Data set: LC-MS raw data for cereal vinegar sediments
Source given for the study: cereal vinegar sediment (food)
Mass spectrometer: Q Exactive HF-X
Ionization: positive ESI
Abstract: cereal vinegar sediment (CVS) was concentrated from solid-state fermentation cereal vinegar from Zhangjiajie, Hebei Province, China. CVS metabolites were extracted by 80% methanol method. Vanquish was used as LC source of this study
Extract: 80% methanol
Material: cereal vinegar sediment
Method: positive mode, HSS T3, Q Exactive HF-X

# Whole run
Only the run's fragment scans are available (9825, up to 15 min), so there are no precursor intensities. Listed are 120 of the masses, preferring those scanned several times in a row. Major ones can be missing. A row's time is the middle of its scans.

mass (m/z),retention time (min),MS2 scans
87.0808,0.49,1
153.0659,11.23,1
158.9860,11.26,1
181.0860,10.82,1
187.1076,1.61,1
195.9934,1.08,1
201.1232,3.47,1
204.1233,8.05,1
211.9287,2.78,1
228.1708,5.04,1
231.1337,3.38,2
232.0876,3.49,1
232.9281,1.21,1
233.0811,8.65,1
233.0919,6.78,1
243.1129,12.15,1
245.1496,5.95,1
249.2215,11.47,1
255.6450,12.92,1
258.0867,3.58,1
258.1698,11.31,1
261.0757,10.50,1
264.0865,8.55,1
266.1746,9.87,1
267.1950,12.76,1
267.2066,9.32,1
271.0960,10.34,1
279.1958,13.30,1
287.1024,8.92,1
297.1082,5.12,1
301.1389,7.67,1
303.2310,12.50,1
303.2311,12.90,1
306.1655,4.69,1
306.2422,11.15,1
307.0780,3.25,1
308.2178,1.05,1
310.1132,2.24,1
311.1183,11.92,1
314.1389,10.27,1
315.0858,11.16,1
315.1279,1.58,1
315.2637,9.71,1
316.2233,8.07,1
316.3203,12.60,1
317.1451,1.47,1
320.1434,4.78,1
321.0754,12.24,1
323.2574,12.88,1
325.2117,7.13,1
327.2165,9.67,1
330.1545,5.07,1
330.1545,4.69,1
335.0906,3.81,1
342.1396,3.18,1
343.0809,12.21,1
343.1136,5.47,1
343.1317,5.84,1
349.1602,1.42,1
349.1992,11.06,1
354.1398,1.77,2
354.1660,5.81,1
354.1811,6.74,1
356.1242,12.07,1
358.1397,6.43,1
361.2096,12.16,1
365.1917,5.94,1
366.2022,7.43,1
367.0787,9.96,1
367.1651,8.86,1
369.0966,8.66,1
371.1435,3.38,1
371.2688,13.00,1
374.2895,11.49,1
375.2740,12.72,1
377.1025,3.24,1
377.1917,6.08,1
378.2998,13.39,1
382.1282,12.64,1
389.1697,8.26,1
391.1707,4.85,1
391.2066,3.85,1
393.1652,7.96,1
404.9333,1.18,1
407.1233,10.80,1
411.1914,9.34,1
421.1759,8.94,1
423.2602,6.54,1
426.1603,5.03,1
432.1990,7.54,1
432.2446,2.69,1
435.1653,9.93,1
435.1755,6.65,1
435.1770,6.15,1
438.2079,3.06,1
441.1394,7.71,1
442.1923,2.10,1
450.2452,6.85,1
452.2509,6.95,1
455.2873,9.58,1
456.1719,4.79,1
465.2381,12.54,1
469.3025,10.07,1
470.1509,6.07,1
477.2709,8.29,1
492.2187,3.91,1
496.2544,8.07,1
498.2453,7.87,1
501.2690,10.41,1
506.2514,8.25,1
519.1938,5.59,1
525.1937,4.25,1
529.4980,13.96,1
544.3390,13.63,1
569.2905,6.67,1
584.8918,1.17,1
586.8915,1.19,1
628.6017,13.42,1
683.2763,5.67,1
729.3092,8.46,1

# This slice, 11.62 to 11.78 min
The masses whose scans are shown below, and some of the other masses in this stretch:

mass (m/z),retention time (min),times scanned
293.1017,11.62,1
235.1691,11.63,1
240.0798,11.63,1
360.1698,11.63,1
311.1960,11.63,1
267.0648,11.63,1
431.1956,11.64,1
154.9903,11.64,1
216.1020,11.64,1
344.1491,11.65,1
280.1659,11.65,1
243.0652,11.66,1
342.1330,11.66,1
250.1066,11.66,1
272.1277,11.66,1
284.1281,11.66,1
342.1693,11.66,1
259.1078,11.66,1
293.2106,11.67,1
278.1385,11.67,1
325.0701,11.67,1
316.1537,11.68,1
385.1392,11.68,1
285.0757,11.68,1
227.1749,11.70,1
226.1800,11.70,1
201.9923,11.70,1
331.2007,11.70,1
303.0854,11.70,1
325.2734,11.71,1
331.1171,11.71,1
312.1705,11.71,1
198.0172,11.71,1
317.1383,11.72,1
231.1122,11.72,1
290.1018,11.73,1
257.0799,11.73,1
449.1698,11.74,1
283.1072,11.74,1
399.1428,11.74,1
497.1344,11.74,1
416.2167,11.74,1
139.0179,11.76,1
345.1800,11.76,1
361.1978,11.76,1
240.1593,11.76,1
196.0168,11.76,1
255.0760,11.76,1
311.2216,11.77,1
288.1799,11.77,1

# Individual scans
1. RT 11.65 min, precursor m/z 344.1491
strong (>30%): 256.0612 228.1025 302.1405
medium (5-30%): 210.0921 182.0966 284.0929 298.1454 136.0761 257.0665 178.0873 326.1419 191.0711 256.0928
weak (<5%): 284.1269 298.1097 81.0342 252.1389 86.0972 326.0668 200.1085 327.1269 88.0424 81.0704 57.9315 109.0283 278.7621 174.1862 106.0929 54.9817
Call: Ion C19H22NO5+, likely [M+H]+ of C19H21NO5; structure open.
Annotated peaks: 136.0761 C8H10NO+; 178.0873 C10H12NO2+; 182.0966 C13H12N+; 191.0711 C11H11O3+; 210.0921 C14H12NO+; 228.1025 C14H14NO2+; 256.0612 C14H10NO4+ (C5H12O lost); 284.0929 C16H14NO4+ (C3H8O lost); 298.1097 C17H16NO4+ (C2H6O lost); 298.1454 C18H20NO3+ (CH2O2 lost); 302.1405 C17H20NO4+ (C2H2O lost)

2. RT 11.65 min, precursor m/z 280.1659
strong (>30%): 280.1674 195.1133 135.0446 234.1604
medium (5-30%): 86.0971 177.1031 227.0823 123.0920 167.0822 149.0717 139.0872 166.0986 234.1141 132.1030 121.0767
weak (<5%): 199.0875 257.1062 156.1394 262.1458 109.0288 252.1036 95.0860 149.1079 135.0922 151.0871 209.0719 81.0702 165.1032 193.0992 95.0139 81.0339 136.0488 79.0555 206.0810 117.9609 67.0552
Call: Tentative composition C14H22N3O3+.
Annotated peaks: 81.0702 C6H9+; 86.0971 C5H12N+; 95.0860 C7H11+; 109.0288 C6H5O2+; 121.0767 C7H9N2+; 123.0920 C7H11N2+; 132.1030 C6H14NO2+; 135.0446 C8H7O2+; 135.0922 C8H11N2+; 139.0872 C7H11N2O+; 149.0717 C8H9N2O+; 149.1079 C9H13N2+; 151.0871 C8H11N2O+; 156.1394 C9H18NO+; 166.0986 C8H12N3O+; 167.0822 C8H11N2O2+; 177.1031 C10H13N2O+; 195.1133 C10H15N2O2+ (C4H7NO lost); 199.0875 C12H11N2O+; 234.1141 C13H16NO3+ (CH6N2 lost); 234.1604 C13H20N3O+ (CH2O2 lost); 280.1674 precursor

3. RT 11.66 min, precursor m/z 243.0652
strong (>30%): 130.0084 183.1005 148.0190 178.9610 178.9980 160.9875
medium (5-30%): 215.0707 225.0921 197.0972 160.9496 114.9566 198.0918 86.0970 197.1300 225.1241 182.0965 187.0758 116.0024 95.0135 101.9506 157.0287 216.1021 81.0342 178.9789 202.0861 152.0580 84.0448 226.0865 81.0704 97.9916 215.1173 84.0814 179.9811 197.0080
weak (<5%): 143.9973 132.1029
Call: Mass differences fit CO to 215.0707. Small ions: 95.0135 C5H3O2+, 86.0970 C5H12N+, 84.0814 C5H10N+, 84.0448 C4H6NO+, 81.0704 C6H9+, 81.0342 C5H5O+.

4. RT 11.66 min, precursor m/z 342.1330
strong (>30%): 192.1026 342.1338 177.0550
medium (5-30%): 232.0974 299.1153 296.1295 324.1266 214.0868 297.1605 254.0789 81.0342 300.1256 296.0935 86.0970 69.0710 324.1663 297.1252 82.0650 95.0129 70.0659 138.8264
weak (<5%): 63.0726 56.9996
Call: Ion C19H20NO5+, likely [M+H]+ of C19H19NO5; structure open.
Annotated peaks: 69.0710 C5H9+; 70.0659 C4H8N+; 81.0342 C5H5O+; 82.0650 C5H8N+; 86.0970 C5H12N+; 95.0129 C5H3O2+; 177.0550 C10H9O3+; 192.1026 C11H14NO2+; 214.0868 C13H12NO2+; 232.0974 C13H14NO3+; 296.0935 C17H14NO4+ (C2H6O lost); 296.1295 C18H18NO3+ (CH2O2 lost); 300.1256 C17H18NO4+ (C2H2O lost); 342.1338 precursor

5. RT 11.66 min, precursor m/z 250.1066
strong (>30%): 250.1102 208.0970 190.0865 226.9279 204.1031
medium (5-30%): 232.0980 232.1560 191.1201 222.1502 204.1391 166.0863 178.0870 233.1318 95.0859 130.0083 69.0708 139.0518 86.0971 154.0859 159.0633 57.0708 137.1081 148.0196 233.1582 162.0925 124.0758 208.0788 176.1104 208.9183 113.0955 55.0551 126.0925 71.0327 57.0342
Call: Mass differences fit H2O to 232.0980, C2H2O to 208.0970, CH2O2 to 204.1031, C2H4O2 to 190.0865. Small ions: 126.0925 C7H12NO+, 95.0859 C7H11+, 86.0971 C5H12N+, 69.0708 C5H9+, 57.0342 C3H5O+, 55.0551 C4H7+. Commonly read as 86.0971 (leucine or isoleucine immonium), though other structures fit.

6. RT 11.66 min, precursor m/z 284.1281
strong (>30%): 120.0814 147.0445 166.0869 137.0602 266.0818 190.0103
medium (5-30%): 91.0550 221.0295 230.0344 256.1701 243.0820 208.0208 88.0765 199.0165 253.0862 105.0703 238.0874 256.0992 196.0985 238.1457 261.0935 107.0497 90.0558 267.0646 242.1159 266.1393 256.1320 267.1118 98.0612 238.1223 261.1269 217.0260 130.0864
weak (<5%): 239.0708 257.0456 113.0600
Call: Ion C17H18NO3+, likely [M+H]+ of C17H17NO3; structure open.
Annotated peaks: 88.0765 C4H10NO+; 90.0558 C3H8NO2+; 91.0550 C7H7+; 98.0612 C5H8NO+; 105.0703 C8H9+; 107.0497 C7H7O+; 113.0600 C6H9O2+; 120.0814 C8H10N+; 130.0864 C6H12NO2+; 137.0602 C8H9O2+; 147.0445 C9H7O2+; 166.0869 C9H12NO2+; 196.0985 C10H14NO3+ (C7H4 lost); 238.0874 C15H12NO2+ (C2H6O lost); 239.0708 C15H11O3+ (C2H7N lost); 253.0862 C16H13O3+ (CH5N lost)

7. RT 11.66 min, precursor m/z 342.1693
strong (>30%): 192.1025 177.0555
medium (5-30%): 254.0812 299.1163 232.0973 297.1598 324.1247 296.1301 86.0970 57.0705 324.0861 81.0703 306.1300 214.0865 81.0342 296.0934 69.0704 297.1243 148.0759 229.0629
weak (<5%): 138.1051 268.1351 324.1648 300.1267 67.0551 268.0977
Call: Formula candidates: C20H24NO4+, score 0.74. Assuming C20H24NO4+: assigned ions: 296.1301 C18H18NO3+, 268.1351 C17H18NO2+, 268.0977 C16H14NO3+, 232.0973 C13H14NO3+, 214.0865 C13H12NO2+, 192.1025 C11H14NO2+, 177.0555 C10H9O3+, 148.0759 C9H10NO+, 86.0970 C5H12N+, 81.0703 C6H9+, 81.0342 C5H5O+, 69.0704 C5H9+, 67.0551 C5H7+, 57.0705 C4H9+.

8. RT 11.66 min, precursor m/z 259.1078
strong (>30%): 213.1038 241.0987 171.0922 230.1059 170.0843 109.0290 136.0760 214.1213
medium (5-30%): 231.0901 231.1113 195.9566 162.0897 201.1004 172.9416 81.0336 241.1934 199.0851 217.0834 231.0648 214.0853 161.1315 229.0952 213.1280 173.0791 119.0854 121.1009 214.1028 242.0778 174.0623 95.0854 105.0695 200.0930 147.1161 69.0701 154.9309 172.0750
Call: The ion is C14H15N2O3+.
Annotated peaks: 69.0701 C5H9+; 81.0336 C5H5O+; 95.0854 C7H11+; 105.0695 C8H9+; 109.0290 C6H5O2+; 119.0854 C9H11+; 136.0760 C8H10NO+; 170.0843 C11H10N2+•; 171.0922 C11H11N2+ (C3H4O3 lost); 213.1038 C13H13N2O+ (CH2O2 lost); 230.1059 C13H14N2O2+•; 231.0901 C13H13NO3+•; 241.0987 C14H13N2O2+ (H2O lost)

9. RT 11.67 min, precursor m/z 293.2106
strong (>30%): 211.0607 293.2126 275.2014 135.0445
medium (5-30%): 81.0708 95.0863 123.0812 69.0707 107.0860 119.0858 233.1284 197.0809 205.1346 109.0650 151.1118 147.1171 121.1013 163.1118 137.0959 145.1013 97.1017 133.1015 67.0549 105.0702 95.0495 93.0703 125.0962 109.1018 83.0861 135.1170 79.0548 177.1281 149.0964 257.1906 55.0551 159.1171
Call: The ion is C18H29O3+.
Annotated peaks: 55.0551 C4H7+; 67.0549 C5H7+; 69.0707 C5H9+; 79.0548 C6H7+; 81.0708 C6H9+; 83.0861 C6H11+; 93.0703 C7H9+; 95.0495 C6H7O+; 95.0863 C7H11+; 97.1017 C7H13+; 105.0702 C8H9+; 107.0860 C8H11+; 109.0650 C7H9O+; 109.1018 C8H13+; 119.0858 C9H11+; 121.1013 C9H13+; 123.0812 C8H11O+; 125.0962 C8H13O+; 133.1015 C10H13+; 135.0445 C8H7O2+; 135.1170 C10H15+; 137.0959 C9H13O+; 145.1013 C11H13+; 147.1171 C11H15+; 149.0964 C10H13O+; 151.1118 C10H15O+; 159.1171 C12H15+; 163.1118 C11H15O+; 177.1281 C12H17O+; 257.1906 C18H25O+ (2 H2O lost); 275.2014 C18H27O2+ (H2O lost); 293.2126 precursor

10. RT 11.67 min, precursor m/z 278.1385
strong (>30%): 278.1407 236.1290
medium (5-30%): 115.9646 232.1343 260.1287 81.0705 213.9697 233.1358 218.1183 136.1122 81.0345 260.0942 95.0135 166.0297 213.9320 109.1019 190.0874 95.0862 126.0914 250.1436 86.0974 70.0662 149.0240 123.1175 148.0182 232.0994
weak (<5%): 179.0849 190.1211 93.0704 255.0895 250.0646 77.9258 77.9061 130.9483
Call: The ion is C15H20NO4+.
Annotated peaks: 70.0662 C4H8N+; 81.0345 C5H5O+; 81.0705 C6H9+; 86.0974 C5H12N+; 93.0704 C7H9+; 95.0135 C5H3O2+; 95.0862 C7H11+; 109.1019 C8H13+; 123.1175 C9H15+; 126.0914 C7H12NO+; 136.1122 C9H14N+; 149.0240 C8H5O3+; 190.0874 C11H12NO2+ (C4H8O2 lost); 218.1183 C13H16NO2+ (C2H4O2 lost); 232.1343 C14H18NO2+ (CH2O2 lost); 236.1290 C13H18NO3+ (C2H2O lost); 260.1287 C15H18NO3+ (H2O lost); 278.1407 precursor

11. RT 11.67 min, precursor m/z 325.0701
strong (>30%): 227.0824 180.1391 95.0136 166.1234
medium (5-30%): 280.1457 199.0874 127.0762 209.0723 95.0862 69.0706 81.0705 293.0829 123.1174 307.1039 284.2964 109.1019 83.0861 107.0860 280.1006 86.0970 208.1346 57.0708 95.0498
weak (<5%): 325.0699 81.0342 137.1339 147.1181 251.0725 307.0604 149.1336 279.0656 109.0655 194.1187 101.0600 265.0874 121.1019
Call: Small ions: 127.0762 C7H11O2+, 123.1174 C9H15+, 109.1019 C8H13+, 107.0860 C8H11+, 95.0862 C7H11+, 95.0498 C6H7O+, 95.0136 C5H3O2+, 86.0970 C5H12N+, 83.0861 C6H11+, 81.0705 C6H9+, 69.0706 C5H9+.

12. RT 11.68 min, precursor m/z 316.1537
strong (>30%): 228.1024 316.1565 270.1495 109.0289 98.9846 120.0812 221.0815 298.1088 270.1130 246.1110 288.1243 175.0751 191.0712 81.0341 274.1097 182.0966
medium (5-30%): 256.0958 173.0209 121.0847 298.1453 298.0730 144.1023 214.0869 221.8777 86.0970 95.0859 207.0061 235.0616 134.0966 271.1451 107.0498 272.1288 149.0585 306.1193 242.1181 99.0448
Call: Tentative composition C18H22NO4+.
Annotated peaks: 81.0341 C5H5O+; 86.0970 C5H12N+; 95.0859 C7H11+; 99.0448 C5H7O2+; 107.0498 C7H7O+; 109.0289 C6H5O2+; 120.0812 C8H10N+; 134.0966 C9H12N+; 144.1023 C7H14NO2+; 182.0966 C13H12N+; 191.0712 C11H11O3+; 214.0869 C13H12NO2+; 221.0815 C12H13O4+ (C6H9N lost); 228.1024 C14H14NO2+ (C4H8O2 lost); 242.1181 C15H16NO2+ (C3H6O2 lost); 270.1130 C16H16NO3+ (C2H6O lost); 270.1495 C17H20NO2+ (CH2O2 lost); 272.1288 C16H18NO3+ (C2H4O lost); 274.1097 C15H16NO4+ (C3H6 lost); 288.1243 C16H18NO4+ (C2H4 lost); 298.1453 C18H20NO3+ (H2O lost); 316.1565 precursor

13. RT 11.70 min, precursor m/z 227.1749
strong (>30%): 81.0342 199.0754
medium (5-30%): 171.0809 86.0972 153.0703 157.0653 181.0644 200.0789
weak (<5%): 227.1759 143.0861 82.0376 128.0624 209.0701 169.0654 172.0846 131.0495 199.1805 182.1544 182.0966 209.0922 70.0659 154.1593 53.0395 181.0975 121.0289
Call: Ion C12H23N2O2+, likely [M+H]+ of C12H22N2O2; structure open. Likely class: Carboxylic acids and derivatives.
Annotated peaks: 81.0342 C5H5O+; 86.0972 C5H12N+; 227.1759 precursor
Candidates for C12H22N2O2 [M+H]+, with the chance of each: Cyclo(L-leucyl-leucyl), CC(C)CC1NC(=O)C(CC(C)C)NC1=O (0.09); Cyclo-(Leu-Ile), CCC(C)C1N=C(O)C(CC(C)C)N=C1O (0.05); something else (0.86)

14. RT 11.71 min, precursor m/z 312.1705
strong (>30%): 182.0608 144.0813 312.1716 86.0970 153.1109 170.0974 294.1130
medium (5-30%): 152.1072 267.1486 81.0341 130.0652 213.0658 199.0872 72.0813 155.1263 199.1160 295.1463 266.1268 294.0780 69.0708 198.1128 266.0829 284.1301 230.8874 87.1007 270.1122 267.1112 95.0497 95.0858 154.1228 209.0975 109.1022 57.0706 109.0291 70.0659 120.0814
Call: Tentative composition C18H22N3O2+.
Annotated peaks: 57.0706 C4H9+; 69.0708 C5H9+; 70.0659 C4H8N+; 72.0813 C4H10N+; 81.0341 C5H5O+; 86.0970 C5H12N+; 95.0497 C6H7O+; 95.0858 C7H11+; 109.0291 C6H5O2+; 109.1022 C8H13+; 120.0814 C8H10N+; 130.0652 C9H8N+; 144.0813 C10H10N+; 152.1072 C9H14NO+; 154.1228 C9H16NO+; 170.0974 C12H12N+; 182.0608 C12H8NO+; 199.0872 C12H11N2O+; 209.0975 C15H13O+; 295.1463 C18H19N2O2+ (NH3 lost); 312.1716 precursor

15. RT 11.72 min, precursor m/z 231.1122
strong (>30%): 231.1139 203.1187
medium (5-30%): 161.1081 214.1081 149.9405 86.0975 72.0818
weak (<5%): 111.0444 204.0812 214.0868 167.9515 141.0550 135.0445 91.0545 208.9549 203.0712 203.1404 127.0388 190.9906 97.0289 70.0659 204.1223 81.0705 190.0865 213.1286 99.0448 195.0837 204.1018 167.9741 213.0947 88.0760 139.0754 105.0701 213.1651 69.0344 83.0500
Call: Ion C13H15N2O2+, likely [M+H]+ of C13H14N2O2; structure open.
Annotated peaks: 70.0659 C4H8N+; 72.0818 C4H10N+; 81.0705 C6H9+; 91.0545 C7H7+; 97.0289 C5H5O2+; 99.0448 C5H7O2+; 111.0444 C6H7O2+; 135.0445 C8H7O2+ (C5H8N2 lost); 161.1081 C10H13N2+ (C3H2O2 lost); 190.0865 C11H12NO2+ (C2H3N lost); 203.1187 C12H15N2O+ (CO lost); 214.0868 C13H12NO2+ (NH3 lost); 231.1139 precursor

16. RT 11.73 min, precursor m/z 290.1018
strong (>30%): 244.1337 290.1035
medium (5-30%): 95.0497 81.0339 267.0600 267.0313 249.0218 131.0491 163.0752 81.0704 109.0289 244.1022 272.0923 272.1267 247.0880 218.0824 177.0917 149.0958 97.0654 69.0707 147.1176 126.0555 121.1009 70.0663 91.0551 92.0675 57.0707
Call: Small ions: 147.1176 C11H15+, 126.0555 C6H8NO2+, 109.0289 C6H5O2+, 97.0654 C6H9O+, 95.0497 C6H7O+, 91.0551 C7H7+, 81.0704 C6H9+, 81.0339 C5H5O+, 69.0707 C5H9+, 57.0707 C4H9+.

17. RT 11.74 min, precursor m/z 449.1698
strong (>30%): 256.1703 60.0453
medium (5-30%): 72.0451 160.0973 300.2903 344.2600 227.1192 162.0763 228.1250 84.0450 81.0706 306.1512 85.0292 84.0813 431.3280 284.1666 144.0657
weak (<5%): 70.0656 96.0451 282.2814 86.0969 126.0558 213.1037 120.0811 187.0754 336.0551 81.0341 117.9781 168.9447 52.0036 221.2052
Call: Small ions: 160.0973 C7H14NO3+, 144.0657 C6H10NO3+, 85.0292 C4H5O2+, 84.0813 C5H10N+, 84.0450 C4H6NO+, 81.0706 C6H9+, 72.0451 C3H6NO+, 60.0453 C2H6NO+. Formula candidates: C25H25N2O6+, score 0.18.

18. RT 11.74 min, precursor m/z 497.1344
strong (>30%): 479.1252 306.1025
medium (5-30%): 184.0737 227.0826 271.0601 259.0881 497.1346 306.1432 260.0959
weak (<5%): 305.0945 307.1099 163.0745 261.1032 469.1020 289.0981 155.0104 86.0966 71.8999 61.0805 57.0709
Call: C18H19F2N8O7+ fits the precursor's mass; [M+H]+ of C18H18F2N8O7. Structure not assigned.
Annotated peaks: 306.1025 C10H14F2N5O4+; 479.1252 C18H17F2N8O6+ (H2O lost); 497.1346 precursor

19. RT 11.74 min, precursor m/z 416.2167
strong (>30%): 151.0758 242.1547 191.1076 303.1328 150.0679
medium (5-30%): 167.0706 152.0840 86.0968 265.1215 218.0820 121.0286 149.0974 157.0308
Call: Small ions: 149.0974 C10H13O+, 86.0968 C5H12N+.

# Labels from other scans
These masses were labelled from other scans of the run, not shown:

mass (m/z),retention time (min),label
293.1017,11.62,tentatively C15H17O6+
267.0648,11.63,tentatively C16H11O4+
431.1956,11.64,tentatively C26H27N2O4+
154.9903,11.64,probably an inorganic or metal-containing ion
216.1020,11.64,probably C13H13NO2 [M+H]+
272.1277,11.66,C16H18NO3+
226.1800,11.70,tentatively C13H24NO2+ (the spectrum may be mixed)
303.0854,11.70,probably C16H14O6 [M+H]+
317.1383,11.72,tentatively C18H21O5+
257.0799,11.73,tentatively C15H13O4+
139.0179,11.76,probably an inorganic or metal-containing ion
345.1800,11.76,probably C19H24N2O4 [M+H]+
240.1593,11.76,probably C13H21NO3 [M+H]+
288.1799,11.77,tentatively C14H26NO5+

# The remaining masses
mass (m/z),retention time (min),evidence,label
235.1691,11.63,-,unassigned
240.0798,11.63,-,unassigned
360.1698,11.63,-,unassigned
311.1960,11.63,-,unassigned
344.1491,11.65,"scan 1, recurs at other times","probably C19H21NO5 [M+H]+ (perhaps background, or a peak's tail)"
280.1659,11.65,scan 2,tentatively C14H22N3O3+
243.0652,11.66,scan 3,unassigned
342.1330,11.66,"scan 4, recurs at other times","probably C19H19NO5 [M+H]+ (perhaps background, or a peak's tail)"
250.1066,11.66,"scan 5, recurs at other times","unassigned (perhaps background, or a peak's tail)"
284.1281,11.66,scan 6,probably C17H17NO3 [M+H]+
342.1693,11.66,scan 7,unassigned
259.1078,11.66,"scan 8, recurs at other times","C14H15N2O3+ (perhaps background, or a peak's tail)"
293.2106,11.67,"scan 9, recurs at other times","C18H29O3+ (perhaps background, or a peak's tail)"
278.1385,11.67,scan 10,C15H20NO4+
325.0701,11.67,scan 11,unassigned
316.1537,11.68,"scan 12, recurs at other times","tentatively C18H22NO4+ (perhaps background, or a peak's tail)"
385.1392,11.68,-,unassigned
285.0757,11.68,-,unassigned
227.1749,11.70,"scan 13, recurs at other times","probably C12H22N2O2 [M+H]+ (perhaps background, or a peak's tail)"
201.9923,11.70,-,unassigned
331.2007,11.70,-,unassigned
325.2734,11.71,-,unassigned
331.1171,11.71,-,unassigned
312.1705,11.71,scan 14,tentatively C18H22N3O2+
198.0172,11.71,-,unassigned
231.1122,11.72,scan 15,probably C13H14N2O2 [M+H]+
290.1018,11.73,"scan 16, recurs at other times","unassigned (perhaps background, or a peak's tail)"
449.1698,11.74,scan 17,unassigned
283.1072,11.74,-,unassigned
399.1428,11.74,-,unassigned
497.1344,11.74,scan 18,probably C18H18F2N8O7 [M+H]+
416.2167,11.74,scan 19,unassigned
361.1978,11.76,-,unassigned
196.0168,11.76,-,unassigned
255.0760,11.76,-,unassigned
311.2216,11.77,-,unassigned